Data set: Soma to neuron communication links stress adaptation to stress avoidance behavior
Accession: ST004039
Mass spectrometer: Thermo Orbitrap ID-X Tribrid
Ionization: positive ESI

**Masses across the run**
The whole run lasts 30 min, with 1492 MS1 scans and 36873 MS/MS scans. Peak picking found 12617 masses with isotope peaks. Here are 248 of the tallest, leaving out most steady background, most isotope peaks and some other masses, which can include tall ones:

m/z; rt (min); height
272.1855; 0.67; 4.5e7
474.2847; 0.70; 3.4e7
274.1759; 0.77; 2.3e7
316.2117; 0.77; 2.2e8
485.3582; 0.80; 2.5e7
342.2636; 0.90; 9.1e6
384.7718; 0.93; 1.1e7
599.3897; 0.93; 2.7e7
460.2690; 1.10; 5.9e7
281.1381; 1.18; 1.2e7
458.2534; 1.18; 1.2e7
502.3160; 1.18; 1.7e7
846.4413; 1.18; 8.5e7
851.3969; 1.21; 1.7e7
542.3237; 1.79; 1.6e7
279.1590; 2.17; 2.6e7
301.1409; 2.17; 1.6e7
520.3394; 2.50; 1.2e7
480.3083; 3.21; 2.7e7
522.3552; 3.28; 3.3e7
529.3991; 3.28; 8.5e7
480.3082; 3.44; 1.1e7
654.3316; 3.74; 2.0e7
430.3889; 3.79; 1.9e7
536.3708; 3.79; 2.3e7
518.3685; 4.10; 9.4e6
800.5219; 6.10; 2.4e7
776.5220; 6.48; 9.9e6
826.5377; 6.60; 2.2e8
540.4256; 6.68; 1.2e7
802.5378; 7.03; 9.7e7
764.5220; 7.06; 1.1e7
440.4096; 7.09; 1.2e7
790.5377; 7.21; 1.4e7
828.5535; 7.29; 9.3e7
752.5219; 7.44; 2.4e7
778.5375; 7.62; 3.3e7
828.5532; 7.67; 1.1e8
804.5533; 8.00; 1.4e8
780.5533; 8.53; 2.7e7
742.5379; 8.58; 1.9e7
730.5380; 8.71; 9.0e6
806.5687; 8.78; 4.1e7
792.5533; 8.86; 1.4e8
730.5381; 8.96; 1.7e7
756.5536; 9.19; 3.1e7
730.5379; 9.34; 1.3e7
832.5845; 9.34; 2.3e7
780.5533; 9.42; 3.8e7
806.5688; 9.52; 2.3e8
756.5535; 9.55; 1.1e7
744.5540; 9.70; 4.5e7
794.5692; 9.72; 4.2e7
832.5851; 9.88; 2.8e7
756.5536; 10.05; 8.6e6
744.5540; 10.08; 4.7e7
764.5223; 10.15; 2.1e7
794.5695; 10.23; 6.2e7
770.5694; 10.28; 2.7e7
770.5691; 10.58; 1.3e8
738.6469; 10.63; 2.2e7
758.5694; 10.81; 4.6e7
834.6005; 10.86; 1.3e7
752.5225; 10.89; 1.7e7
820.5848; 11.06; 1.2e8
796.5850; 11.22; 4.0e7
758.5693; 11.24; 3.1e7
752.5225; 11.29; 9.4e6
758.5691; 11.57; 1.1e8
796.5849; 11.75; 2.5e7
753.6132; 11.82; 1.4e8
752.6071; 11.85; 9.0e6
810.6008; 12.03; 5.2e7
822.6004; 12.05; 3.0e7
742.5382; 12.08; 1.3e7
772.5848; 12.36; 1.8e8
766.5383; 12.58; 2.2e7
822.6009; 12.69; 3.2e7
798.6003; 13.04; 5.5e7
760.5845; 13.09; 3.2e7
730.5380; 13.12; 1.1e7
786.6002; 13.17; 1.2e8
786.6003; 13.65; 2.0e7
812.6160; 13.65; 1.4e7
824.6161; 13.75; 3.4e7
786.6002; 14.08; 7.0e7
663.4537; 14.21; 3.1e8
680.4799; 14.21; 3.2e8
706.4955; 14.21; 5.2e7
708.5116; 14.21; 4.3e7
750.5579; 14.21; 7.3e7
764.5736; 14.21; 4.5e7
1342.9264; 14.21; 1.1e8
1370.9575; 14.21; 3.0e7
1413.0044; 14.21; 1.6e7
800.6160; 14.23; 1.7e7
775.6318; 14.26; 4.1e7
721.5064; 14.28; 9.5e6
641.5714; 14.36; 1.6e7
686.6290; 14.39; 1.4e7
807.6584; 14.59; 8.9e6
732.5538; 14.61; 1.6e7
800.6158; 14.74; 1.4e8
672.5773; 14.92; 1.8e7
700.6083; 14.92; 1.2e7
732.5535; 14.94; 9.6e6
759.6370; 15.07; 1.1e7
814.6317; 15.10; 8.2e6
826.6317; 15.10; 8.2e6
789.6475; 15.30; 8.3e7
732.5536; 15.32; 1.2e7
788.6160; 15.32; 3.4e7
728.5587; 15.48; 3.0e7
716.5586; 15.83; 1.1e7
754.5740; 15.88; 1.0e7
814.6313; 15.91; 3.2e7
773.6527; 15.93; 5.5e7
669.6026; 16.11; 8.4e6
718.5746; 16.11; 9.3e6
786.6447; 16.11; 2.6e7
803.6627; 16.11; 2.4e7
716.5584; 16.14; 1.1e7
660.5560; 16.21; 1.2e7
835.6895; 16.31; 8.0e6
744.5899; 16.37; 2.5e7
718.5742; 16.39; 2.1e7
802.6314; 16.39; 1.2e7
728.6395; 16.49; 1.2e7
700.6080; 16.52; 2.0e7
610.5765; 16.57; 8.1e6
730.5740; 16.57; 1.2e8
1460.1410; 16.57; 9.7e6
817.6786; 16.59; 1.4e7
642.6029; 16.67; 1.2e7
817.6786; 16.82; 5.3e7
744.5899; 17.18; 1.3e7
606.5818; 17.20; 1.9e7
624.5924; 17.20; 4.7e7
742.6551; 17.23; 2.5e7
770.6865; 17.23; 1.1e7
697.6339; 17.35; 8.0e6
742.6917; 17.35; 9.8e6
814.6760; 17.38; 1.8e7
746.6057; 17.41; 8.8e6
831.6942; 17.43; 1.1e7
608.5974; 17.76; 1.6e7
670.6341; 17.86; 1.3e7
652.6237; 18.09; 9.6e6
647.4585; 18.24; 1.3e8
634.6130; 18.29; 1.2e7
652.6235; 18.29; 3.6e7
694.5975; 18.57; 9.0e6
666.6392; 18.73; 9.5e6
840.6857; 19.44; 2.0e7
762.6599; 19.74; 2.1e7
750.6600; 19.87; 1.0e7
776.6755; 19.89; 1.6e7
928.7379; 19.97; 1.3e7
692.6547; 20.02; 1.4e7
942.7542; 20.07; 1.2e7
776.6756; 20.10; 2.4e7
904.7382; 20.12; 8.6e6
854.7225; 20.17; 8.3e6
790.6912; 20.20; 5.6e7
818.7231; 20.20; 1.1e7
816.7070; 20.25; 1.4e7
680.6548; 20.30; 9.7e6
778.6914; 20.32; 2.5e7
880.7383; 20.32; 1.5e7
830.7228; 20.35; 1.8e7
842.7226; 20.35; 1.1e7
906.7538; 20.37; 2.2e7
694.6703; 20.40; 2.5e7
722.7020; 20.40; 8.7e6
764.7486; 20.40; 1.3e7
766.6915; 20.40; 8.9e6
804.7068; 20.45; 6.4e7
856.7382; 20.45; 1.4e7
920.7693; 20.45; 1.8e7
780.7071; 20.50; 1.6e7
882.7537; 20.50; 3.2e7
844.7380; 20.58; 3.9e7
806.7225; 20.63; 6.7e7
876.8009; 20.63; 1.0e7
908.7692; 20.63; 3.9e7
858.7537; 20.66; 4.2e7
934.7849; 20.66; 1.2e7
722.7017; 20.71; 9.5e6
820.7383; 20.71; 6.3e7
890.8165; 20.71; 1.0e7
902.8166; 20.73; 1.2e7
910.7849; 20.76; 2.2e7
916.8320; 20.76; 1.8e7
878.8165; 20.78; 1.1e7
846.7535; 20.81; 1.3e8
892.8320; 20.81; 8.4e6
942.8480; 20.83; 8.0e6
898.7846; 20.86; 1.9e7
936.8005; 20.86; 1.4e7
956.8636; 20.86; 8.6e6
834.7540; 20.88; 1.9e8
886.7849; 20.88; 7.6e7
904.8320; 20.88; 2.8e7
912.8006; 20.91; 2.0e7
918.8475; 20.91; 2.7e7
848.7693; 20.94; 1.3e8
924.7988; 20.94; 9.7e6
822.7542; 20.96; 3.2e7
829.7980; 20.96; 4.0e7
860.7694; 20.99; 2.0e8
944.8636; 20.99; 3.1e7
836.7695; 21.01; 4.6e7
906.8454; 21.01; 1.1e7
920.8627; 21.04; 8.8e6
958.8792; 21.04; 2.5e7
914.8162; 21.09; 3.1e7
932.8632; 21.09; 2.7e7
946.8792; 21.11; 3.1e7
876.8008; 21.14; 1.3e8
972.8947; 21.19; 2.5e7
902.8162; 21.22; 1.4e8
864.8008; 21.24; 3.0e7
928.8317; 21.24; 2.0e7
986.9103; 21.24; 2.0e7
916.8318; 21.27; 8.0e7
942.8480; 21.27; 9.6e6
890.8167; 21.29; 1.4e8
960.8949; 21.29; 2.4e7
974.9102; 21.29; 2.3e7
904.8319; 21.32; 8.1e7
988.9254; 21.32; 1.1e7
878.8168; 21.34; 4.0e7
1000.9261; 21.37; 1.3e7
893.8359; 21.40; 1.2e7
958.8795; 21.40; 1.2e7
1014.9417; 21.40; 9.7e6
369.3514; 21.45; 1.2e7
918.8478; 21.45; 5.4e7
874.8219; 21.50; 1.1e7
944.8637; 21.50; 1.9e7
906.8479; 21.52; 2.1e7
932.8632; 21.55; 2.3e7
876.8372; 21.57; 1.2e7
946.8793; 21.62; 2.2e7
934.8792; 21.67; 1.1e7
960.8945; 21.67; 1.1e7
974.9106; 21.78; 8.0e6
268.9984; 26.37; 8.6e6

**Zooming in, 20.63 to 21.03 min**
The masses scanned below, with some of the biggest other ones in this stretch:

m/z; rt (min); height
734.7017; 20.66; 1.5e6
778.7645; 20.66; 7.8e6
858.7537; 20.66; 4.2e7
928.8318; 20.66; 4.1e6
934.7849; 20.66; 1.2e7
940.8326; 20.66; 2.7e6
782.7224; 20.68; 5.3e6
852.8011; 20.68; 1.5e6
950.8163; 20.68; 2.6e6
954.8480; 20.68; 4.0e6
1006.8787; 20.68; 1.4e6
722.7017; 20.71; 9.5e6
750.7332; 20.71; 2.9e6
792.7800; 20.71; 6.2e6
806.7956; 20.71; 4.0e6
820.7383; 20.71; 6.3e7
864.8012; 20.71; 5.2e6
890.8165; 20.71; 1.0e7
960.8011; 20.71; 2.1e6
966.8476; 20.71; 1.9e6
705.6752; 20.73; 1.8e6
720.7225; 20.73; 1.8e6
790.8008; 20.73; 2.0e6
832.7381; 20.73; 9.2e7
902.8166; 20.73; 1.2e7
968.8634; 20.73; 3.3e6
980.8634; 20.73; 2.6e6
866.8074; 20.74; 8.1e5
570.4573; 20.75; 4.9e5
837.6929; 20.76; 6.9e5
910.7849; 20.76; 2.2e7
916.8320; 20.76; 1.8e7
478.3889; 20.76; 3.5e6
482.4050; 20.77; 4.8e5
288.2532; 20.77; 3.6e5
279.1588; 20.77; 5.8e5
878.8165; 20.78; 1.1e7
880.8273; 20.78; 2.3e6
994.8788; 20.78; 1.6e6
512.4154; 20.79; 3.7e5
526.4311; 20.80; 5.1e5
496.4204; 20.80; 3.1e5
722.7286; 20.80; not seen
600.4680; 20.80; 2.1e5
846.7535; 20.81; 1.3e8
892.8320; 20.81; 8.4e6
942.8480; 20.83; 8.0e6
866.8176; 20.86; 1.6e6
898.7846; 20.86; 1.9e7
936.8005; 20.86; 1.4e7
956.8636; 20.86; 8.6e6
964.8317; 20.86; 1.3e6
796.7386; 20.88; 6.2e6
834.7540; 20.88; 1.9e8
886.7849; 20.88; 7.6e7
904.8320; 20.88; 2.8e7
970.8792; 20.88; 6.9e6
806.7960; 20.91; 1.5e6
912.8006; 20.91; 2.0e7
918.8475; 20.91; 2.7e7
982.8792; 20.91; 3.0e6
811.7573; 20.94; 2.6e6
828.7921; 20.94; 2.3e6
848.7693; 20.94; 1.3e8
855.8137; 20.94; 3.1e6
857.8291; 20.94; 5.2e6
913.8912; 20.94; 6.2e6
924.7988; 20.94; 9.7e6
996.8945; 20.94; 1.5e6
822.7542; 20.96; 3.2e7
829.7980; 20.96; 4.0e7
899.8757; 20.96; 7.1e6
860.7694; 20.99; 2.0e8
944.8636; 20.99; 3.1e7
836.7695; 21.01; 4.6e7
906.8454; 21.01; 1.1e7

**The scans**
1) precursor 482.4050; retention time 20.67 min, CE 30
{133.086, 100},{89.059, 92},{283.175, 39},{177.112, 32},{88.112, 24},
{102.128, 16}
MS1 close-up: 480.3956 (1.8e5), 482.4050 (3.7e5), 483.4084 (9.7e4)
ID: Ion formula C25H56NO7+; adduct and structure open. (p = 0.98). Class: Organooxygen compounds.
Peak formulas, by exact mass: 283.175 C12H27O7+

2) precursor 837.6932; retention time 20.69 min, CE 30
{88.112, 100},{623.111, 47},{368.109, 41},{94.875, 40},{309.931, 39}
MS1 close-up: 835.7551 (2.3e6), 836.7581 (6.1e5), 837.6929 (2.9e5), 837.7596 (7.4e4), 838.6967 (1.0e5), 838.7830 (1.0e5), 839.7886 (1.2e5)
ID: Ion formula C52H94NaO6+; adduct and structure open. This scan alone may not settle the call. Much of the strong signal is not assigned to this ion.

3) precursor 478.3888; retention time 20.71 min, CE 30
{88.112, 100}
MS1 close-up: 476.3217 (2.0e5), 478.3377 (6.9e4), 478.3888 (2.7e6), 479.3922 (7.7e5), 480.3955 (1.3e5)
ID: Ion formula C29H52NO4+; adduct and structure open. (p = 0.95). Class: Steroids and steroid derivatives.
Peak formulas, by exact mass: 88.112 C5H14N+

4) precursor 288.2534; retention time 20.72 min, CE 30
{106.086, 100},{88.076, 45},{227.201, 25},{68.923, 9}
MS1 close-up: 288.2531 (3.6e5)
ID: [M+H]+ of C16H33NO3: Lauryl diethanolamide, CCCCCCCCCCCC(=O)N(CCO)CCO, or an isomer much like it. (p = 0.99). Class: Fatty Acyls.
Possible structures for C16H33NO3 [M+H]+ (probability): Lauryl diethanolamide, CCCCCCCCCCCC(=O)N(CCO)CCO (0.16); not listed (0.84)
Peak formulas, by exact mass: 227.201 C14H27O2+ (loss of C2H7NO); 106.086 C4H12NO2+; 88.076 C4H10NO+

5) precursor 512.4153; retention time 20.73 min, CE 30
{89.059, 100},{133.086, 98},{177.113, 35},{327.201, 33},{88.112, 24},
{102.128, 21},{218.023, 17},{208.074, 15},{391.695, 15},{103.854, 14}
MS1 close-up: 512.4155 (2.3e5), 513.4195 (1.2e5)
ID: Ion formula C26H58NO8+; adduct and structure open. (p = 0.99). Class: Organooxygen compounds.
Peak formulas, by exact mass: 327.201 C14H31O8+; 133.086 C6H13O3+; 89.059 C4H9O2+

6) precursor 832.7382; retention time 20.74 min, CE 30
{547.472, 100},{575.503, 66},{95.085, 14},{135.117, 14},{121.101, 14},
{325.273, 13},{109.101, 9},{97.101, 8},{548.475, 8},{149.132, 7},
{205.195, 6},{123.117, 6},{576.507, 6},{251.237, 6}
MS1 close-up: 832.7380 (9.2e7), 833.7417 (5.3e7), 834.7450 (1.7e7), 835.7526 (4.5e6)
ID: triacylglycerol; TG 49:3; C52H94O6; [M+NH4]+. Only the total of carbons and double bonds is known.
Peak formulas, by exact mass: 575.503 C37H67O4+; 547.472 C35H63O4+; 325.273 C20H37O3+; 251.237 C17H31O+; 205.195 C15H25+; 149.132 C11H17+; 135.117 C10H15+; 123.117 C9H15+; 121.101 C9H13+; 109.101 C8H13+; 97.101 C7H13+; 95.085 C7H11+

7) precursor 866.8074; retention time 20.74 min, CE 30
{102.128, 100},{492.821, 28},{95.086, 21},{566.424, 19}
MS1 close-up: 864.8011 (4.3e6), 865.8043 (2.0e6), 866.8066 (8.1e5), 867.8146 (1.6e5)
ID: Tentative composition C54H106NO6+. The selected precursor is its M+2 isotope peak. (p = 0.61)

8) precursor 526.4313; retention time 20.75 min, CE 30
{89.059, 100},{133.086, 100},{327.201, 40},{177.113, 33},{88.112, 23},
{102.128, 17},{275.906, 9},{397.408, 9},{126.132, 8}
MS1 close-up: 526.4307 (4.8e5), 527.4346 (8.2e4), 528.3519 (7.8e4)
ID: Ion formula C27H60NO8+; adduct and structure open. (p = 0.99). Class: Organooxygen compounds.
Peak formulas, by exact mass: 327.201 C14H31O8+

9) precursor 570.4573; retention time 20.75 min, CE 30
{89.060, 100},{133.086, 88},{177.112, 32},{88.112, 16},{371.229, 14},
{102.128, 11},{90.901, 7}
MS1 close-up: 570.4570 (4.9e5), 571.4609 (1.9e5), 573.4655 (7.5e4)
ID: C29H64NO9+; most likely C29H60O9 as [M+NH4]+. No structure assigned. (p = 0.94). Class: Organooxygen compounds.
Possible structures for C29H60O9 [M+NH4]+ (probability): CCCCCCCCCCCC(C)OCCOCCOCCOCCOCCOCCOCCOCCO (0.26); CCCCCCCCCCCCCOCCOCCOCCOCCOCCOCCOCCOCCO (0.14); CCCCCCCCCCC(CC)OCCOCCOCCOCCOCCOCCOCCOCCO (in silico) (0.04); CCCCCCC(CCCCCC)OCCOCCOCCOCCOCCOCCOCCOCCO (in silico) (0.03); not listed (0.53)
Peak formulas, by exact mass: 177.112 C8H17O4+; 133.086 C6H13O3+; 89.060 C4H9O2+

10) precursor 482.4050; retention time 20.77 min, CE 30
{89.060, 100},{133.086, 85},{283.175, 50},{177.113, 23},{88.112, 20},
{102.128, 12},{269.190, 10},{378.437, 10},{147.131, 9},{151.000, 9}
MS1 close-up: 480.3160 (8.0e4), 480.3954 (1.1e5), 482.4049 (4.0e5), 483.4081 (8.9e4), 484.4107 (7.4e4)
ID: C25H56NO7+; most likely C25H52O7 as [M+NH4]+. No structure assigned. (p = 0.93). Class: Organooxygen compounds.
Possible structures for C25H52O7 [M+NH4]+ (probability): CCCCCCCCCCCCCOCCOCCOCCOCCOCCOCCO (0.28); CCCCCCCCCCCC(C)OCCOCCOCCOCCOCCOCCO (in silico) (0.06); not listed (0.66)
Peak formulas, by exact mass: 283.175 C12H27O7+

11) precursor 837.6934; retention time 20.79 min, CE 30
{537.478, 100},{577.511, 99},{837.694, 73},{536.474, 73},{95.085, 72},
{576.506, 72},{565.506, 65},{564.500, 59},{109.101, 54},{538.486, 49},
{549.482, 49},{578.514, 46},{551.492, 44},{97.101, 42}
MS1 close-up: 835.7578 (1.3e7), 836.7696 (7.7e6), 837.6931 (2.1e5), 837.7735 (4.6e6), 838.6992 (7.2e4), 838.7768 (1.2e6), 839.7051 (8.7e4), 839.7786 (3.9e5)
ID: Elutes with scan 6, and the two masses fit one molecule, C52H94O6, as [M+NH4]+ there and [M+Na]+ here. The ion is then C52H94NaO6+.

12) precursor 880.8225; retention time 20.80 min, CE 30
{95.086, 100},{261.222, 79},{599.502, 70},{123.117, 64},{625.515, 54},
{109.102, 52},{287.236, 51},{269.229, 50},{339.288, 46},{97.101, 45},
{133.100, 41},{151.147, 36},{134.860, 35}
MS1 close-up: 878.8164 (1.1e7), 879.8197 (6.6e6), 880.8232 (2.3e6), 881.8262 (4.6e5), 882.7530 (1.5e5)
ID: Tentative composition C55H108NO6+.

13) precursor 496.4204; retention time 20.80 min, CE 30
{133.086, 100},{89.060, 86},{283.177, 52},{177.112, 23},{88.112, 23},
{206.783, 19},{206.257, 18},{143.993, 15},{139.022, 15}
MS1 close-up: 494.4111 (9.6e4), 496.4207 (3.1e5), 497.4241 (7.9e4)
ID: Ion formula C26H58NO7+; adduct and structure open. (p = 0.92)

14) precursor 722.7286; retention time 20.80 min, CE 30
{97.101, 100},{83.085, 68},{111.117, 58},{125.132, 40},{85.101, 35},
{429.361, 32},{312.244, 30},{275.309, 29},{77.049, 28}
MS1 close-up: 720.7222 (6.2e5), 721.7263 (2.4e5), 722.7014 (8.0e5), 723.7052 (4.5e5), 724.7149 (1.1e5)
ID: Tentative composition C47H94NO3+. The selected precursor is its M+2 isotope peak. (p = 0.62)

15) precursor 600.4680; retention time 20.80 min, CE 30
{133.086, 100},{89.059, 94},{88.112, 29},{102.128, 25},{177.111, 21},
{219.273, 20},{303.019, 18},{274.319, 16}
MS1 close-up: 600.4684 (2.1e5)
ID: Ion formula C30H66NO10+; adduct and structure open. (p = 0.90). Class: Organooxygen compounds.
Peak formulas, by exact mass: 177.111 C8H17O4+; 133.086 C6H13O3+; 89.059 C4H9O2+

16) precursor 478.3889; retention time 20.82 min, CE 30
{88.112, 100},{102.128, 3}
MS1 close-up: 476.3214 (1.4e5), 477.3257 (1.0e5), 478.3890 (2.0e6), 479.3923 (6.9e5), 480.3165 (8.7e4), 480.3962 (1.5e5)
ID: Ion formula C29H52NO4+; adduct and structure open. (p = 0.95). Class: Steroids and steroid derivatives.
Peak formulas, by exact mass: 88.112 C5H14N+

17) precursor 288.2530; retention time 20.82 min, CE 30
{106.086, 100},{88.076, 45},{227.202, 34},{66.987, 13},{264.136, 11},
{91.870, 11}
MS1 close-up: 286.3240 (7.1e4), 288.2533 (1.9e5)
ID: [M+H]+ of C16H33NO3: Lauryl diethanolamide, CCCCCCCCCCCC(=O)N(CCO)CCO, or an isomer much like it. (p = 0.97). Class: Fatty Acyls.
Possible structures for C16H33NO3 [M+H]+ (probability): Lauryl diethanolamide, CCCCCCCCCCCC(=O)N(CCO)CCO (0.16); not listed (0.84)
Peak formulas, by exact mass: 106.086 C4H12NO2+; 88.076 C4H10NO+

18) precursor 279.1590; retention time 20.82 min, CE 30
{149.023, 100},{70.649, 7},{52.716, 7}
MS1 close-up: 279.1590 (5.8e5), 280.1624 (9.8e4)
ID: C16H23O4+; most likely C16H22O4 as [M+H]+. No structure assigned. (p = 0.80). Class: Benzene and substituted derivatives. This scan alone may not settle the call.
Possible structures for C16H22O4 [M+H]+ (probability): Dibutyl phthalate, CCCCOC(=O)c1ccccc1C(=O)OCCCC (0.29); Diisobutyl phthalate, CC(C)COC(=O)c1ccccc1C(=O)OCC(C)C (0.14); Octyl hydrogen phthalate, CCCCCCCCOC(=O)c1ccccc1C(=O)O (0.04); not listed (0.53)
Peak formulas, by exact mass: 149.023 C8H5O3+

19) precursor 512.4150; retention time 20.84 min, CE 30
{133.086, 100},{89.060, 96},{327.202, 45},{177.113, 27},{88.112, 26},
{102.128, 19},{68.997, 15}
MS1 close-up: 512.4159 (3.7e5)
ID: Ion formula C26H58NO8+; adduct and structure open. (p = 0.99). Class: Organooxygen compounds.
Peak formulas, by exact mass: 177.113 C8H17O4+; 133.086 C6H13O3+; 89.060 C4H9O2+; 68.997 C3HO2+

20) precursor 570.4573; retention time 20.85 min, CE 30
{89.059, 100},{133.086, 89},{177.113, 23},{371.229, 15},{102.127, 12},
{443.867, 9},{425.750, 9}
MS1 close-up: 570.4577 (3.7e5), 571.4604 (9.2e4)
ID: C29H64NO9+; most likely C29H60O9 as [M+NH4]+. No structure assigned. (p = 0.94). Class: Organooxygen compounds.
Possible structures for C29H60O9 [M+NH4]+ (probability): CCCCCCCCCCCC(C)OCCOCCOCCOCCOCCOCCOCCOCCO (0.26); CCCCCCCCCCCCCOCCOCCOCCOCCOCCOCCOCCOCCO (0.14); CCCCCCCCCCC(CC)OCCOCCOCCOCCOCCOCCOCCOCCO (in silico) (0.04); CCCCCCC(CCCCCC)OCCOCCOCCOCCOCCOCCOCCOCCO (in silico) (0.03); not listed (0.53)
Peak formulas, by exact mass: 177.113 C8H17O4+; 133.086 C6H13O3+; 89.059 C4H9O2+

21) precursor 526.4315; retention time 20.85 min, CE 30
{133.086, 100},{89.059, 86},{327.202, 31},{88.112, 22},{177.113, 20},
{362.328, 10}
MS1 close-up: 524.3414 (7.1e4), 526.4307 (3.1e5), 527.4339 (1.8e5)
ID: Ion formula C27H60NO8+; adduct and structure open. (p = 0.99) Class: Organooxygen compounds.

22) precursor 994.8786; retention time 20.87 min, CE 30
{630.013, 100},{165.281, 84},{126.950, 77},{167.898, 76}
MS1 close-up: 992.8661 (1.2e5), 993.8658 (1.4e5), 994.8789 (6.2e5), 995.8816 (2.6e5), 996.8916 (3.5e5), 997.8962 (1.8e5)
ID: Tentative composition C64H116NO6+. This scan alone may not settle the call. Much of the strong signal is not assigned to this ion.

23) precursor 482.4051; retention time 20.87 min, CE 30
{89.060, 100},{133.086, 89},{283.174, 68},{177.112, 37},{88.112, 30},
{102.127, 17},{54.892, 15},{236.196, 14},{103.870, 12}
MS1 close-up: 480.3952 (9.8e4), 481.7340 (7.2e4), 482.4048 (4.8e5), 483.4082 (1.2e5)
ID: Ion formula C25H56NO7+; adduct and structure open. (p = 0.98). Class: Organooxygen compounds.
Peak formulas, by exact mass: 283.174 C12H27O7+

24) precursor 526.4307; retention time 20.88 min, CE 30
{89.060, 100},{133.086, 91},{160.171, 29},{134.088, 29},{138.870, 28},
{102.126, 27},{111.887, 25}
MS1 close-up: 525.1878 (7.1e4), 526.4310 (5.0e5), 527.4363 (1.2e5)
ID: C27H60NO8+; most likely C27H56O8 as [M+NH4]+. No structure assigned. This scan alone may not settle the call. (p = 0.83).
Possible structures for C27H56O8 [M+NH4]+ (probability): CCCCCCCCCCCCCOCCOCCOCCOCCOCCOCCOCCO (0.21); CCCCCCCCCCCC(C)OCCOCCOCCOCCOCCOCCOCCO (in silico) (0.05); not listed (0.74)

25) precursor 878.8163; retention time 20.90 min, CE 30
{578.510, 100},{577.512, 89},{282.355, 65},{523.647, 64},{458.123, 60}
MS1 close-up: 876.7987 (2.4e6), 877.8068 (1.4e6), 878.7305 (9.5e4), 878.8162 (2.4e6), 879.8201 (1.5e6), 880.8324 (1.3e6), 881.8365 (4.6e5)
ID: Tentative composition C55H108NO6+.

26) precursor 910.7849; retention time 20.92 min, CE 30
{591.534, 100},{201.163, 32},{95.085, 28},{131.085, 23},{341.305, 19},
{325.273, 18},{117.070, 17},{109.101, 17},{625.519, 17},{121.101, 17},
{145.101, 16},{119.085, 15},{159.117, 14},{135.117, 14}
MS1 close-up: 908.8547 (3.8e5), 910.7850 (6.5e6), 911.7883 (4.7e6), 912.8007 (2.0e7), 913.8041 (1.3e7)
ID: C58H104NO6+; most likely C58H100O6 as [M+NH4]+. No structure assigned. (p = 1.00). Class: Glycerolipids.
Peak formulas, by exact mass: 625.519 C41H69O4+; 591.534 C38H71O4+; 341.305 C21H41O3+; 325.273 C20H37O3+; 201.163 C15H21+; 159.117 C12H15+; 145.101 C11H13+; 135.117 C10H15+; 131.085 C10H11+; 121.101 C9H13+; 119.085 C9H11+; 117.070 C9H9+; 109.101 C8H13+; 95.085 C7H11+

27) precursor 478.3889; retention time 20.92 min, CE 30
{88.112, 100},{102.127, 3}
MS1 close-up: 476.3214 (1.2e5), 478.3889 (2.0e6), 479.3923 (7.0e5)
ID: Ion formula C29H52NO4+; adduct and structure open. (p = 0.95). Class: Steroids and steroid derivatives.
Peak formulas, by exact mass: 88.112 C5H14N+

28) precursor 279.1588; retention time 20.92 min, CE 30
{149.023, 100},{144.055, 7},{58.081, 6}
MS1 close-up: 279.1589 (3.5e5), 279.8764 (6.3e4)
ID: C16H23O4+; most likely C16H22O4 as [M+H]+. No structure assigned. (p = 0.83). Class: Benzene and substituted derivatives.
Peak formulas, by exact mass: 149.023 C8H5O3+

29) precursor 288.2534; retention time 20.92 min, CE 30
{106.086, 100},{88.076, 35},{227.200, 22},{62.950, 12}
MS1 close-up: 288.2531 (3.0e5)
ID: [M+H]+ of C16H33NO3: Lauryl diethanolamide, CCCCCCCCCCCC(=O)N(CCO)CCO, or an isomer much like it. (p = 0.99). Class: Fatty Acyls.
Possible structures for C16H33NO3 [M+H]+ (probability): Lauryl diethanolamide, CCCCCCCCCCCC(=O)N(CCO)CCO (0.16); not listed (0.84)
Peak formulas, by exact mass: 227.200 C14H27O2+ (loss of C2H7NO); 106.086 C4H12NO2+; 88.076 C4H10NO+

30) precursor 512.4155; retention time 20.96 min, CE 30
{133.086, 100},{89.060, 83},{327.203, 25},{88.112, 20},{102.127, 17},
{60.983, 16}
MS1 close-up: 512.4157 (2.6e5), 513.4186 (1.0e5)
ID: C26H58NO8+; most likely C26H54O8 as [M+NH4]+. No structure assigned. (p = 0.93). Class: Organooxygen compounds.
Peak formulas, by exact mass: 133.086 C6H13O3+; 89.060 C4H9O2+

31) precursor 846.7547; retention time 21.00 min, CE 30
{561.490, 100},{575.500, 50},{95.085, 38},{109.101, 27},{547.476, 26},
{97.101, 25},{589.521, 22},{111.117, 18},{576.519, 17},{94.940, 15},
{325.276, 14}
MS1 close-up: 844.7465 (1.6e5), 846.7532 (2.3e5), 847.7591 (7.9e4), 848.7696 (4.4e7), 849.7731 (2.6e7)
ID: Ion formula C53H100NO6+; adduct and structure open.

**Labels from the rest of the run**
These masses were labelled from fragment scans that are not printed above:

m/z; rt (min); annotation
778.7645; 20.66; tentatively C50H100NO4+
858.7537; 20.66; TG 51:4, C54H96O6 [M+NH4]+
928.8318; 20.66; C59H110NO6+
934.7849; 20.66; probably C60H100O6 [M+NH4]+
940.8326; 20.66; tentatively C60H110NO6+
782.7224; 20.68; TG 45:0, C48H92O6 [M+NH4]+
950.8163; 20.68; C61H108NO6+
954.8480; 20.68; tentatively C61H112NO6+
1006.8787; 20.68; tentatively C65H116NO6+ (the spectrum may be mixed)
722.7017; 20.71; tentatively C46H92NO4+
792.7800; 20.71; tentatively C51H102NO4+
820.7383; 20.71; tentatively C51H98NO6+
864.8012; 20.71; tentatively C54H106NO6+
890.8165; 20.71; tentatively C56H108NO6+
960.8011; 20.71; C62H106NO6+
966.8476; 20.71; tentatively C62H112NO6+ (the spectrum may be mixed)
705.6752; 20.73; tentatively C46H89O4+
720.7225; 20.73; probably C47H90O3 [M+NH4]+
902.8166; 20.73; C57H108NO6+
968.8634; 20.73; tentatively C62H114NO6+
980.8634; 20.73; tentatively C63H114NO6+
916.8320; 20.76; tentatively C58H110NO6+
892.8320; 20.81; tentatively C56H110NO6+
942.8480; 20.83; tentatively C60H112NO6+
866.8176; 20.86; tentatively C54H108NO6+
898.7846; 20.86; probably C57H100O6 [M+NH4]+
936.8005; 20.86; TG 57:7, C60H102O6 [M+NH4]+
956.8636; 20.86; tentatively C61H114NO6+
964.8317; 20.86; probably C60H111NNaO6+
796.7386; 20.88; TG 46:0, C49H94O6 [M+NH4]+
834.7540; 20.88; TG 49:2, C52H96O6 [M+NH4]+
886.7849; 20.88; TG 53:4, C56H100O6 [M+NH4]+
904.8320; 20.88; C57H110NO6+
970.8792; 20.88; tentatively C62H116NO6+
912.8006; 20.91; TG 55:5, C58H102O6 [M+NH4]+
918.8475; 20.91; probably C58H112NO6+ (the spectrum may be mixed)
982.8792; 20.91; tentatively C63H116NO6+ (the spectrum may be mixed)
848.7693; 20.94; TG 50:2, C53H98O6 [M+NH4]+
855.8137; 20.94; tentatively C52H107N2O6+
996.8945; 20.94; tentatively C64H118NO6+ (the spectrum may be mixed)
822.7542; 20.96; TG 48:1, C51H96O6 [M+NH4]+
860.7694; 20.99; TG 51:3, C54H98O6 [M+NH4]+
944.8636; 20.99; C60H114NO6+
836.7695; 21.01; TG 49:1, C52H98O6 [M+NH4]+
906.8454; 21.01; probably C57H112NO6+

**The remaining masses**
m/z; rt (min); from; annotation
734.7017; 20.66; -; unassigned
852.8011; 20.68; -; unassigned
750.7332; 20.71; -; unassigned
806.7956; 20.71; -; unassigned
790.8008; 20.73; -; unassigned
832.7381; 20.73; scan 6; TG 49:3, C52H94O6 [M+NH4]+
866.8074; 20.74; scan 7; perhaps an isotope peak of C54H106NO6+
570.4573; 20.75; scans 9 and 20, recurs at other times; probably C29H60O9 [M+NH4]+ (perhaps background, or a peak's tail)
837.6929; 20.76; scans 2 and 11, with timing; probably [M+Na]+ of the molecule that gives 832.7381 (TG 49:3)
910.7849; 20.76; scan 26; probably C58H100O6 [M+NH4]+
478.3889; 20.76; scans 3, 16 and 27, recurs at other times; C29H52NO4+ (perhaps background, or a peak's tail)
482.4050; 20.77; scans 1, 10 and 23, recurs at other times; probably C25H52O7 [M+NH4]+ (perhaps background, or a peak's tail)
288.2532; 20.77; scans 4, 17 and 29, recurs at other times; Lauryl diethanolamide or an isomer, C16H33NO3 [M+H]+, usually a lab contaminant (perhaps background, or a peak's tail)
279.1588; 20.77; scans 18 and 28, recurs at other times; probably C16H22O4 [M+H]+ (perhaps background, or a peak's tail)
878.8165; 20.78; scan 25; tentatively C55H108NO6+
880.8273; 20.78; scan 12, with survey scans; probably an isotope peak of 878.8165
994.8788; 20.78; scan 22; tentatively C64H116NO6+ (the spectrum may be mixed)
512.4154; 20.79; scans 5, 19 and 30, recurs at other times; probably C26H54O8 [M+NH4]+ (perhaps background, or a peak's tail)
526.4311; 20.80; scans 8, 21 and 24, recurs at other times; probably C27H56O8 [M+NH4]+ (perhaps background, or a peak's tail)
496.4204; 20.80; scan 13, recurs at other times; C26H58NO7+ (perhaps background, or a peak's tail)
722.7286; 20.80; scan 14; perhaps an isotope peak of C47H94NO3+ (not in the survey scan, so doubtful)
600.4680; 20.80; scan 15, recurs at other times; C30H66NO10+ (perhaps background, or a peak's tail)
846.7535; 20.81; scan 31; probably C53H100NO6+
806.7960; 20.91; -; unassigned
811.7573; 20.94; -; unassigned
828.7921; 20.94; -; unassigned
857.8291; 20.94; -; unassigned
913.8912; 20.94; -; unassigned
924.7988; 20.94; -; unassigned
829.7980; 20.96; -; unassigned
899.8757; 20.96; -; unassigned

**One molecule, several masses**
- At 20.73 min, 2 masses probably come from one molecule, TG 49:3 (C52H94O6): 832.7381 [M+NH4]+ and 837.6929 [M+Na]+.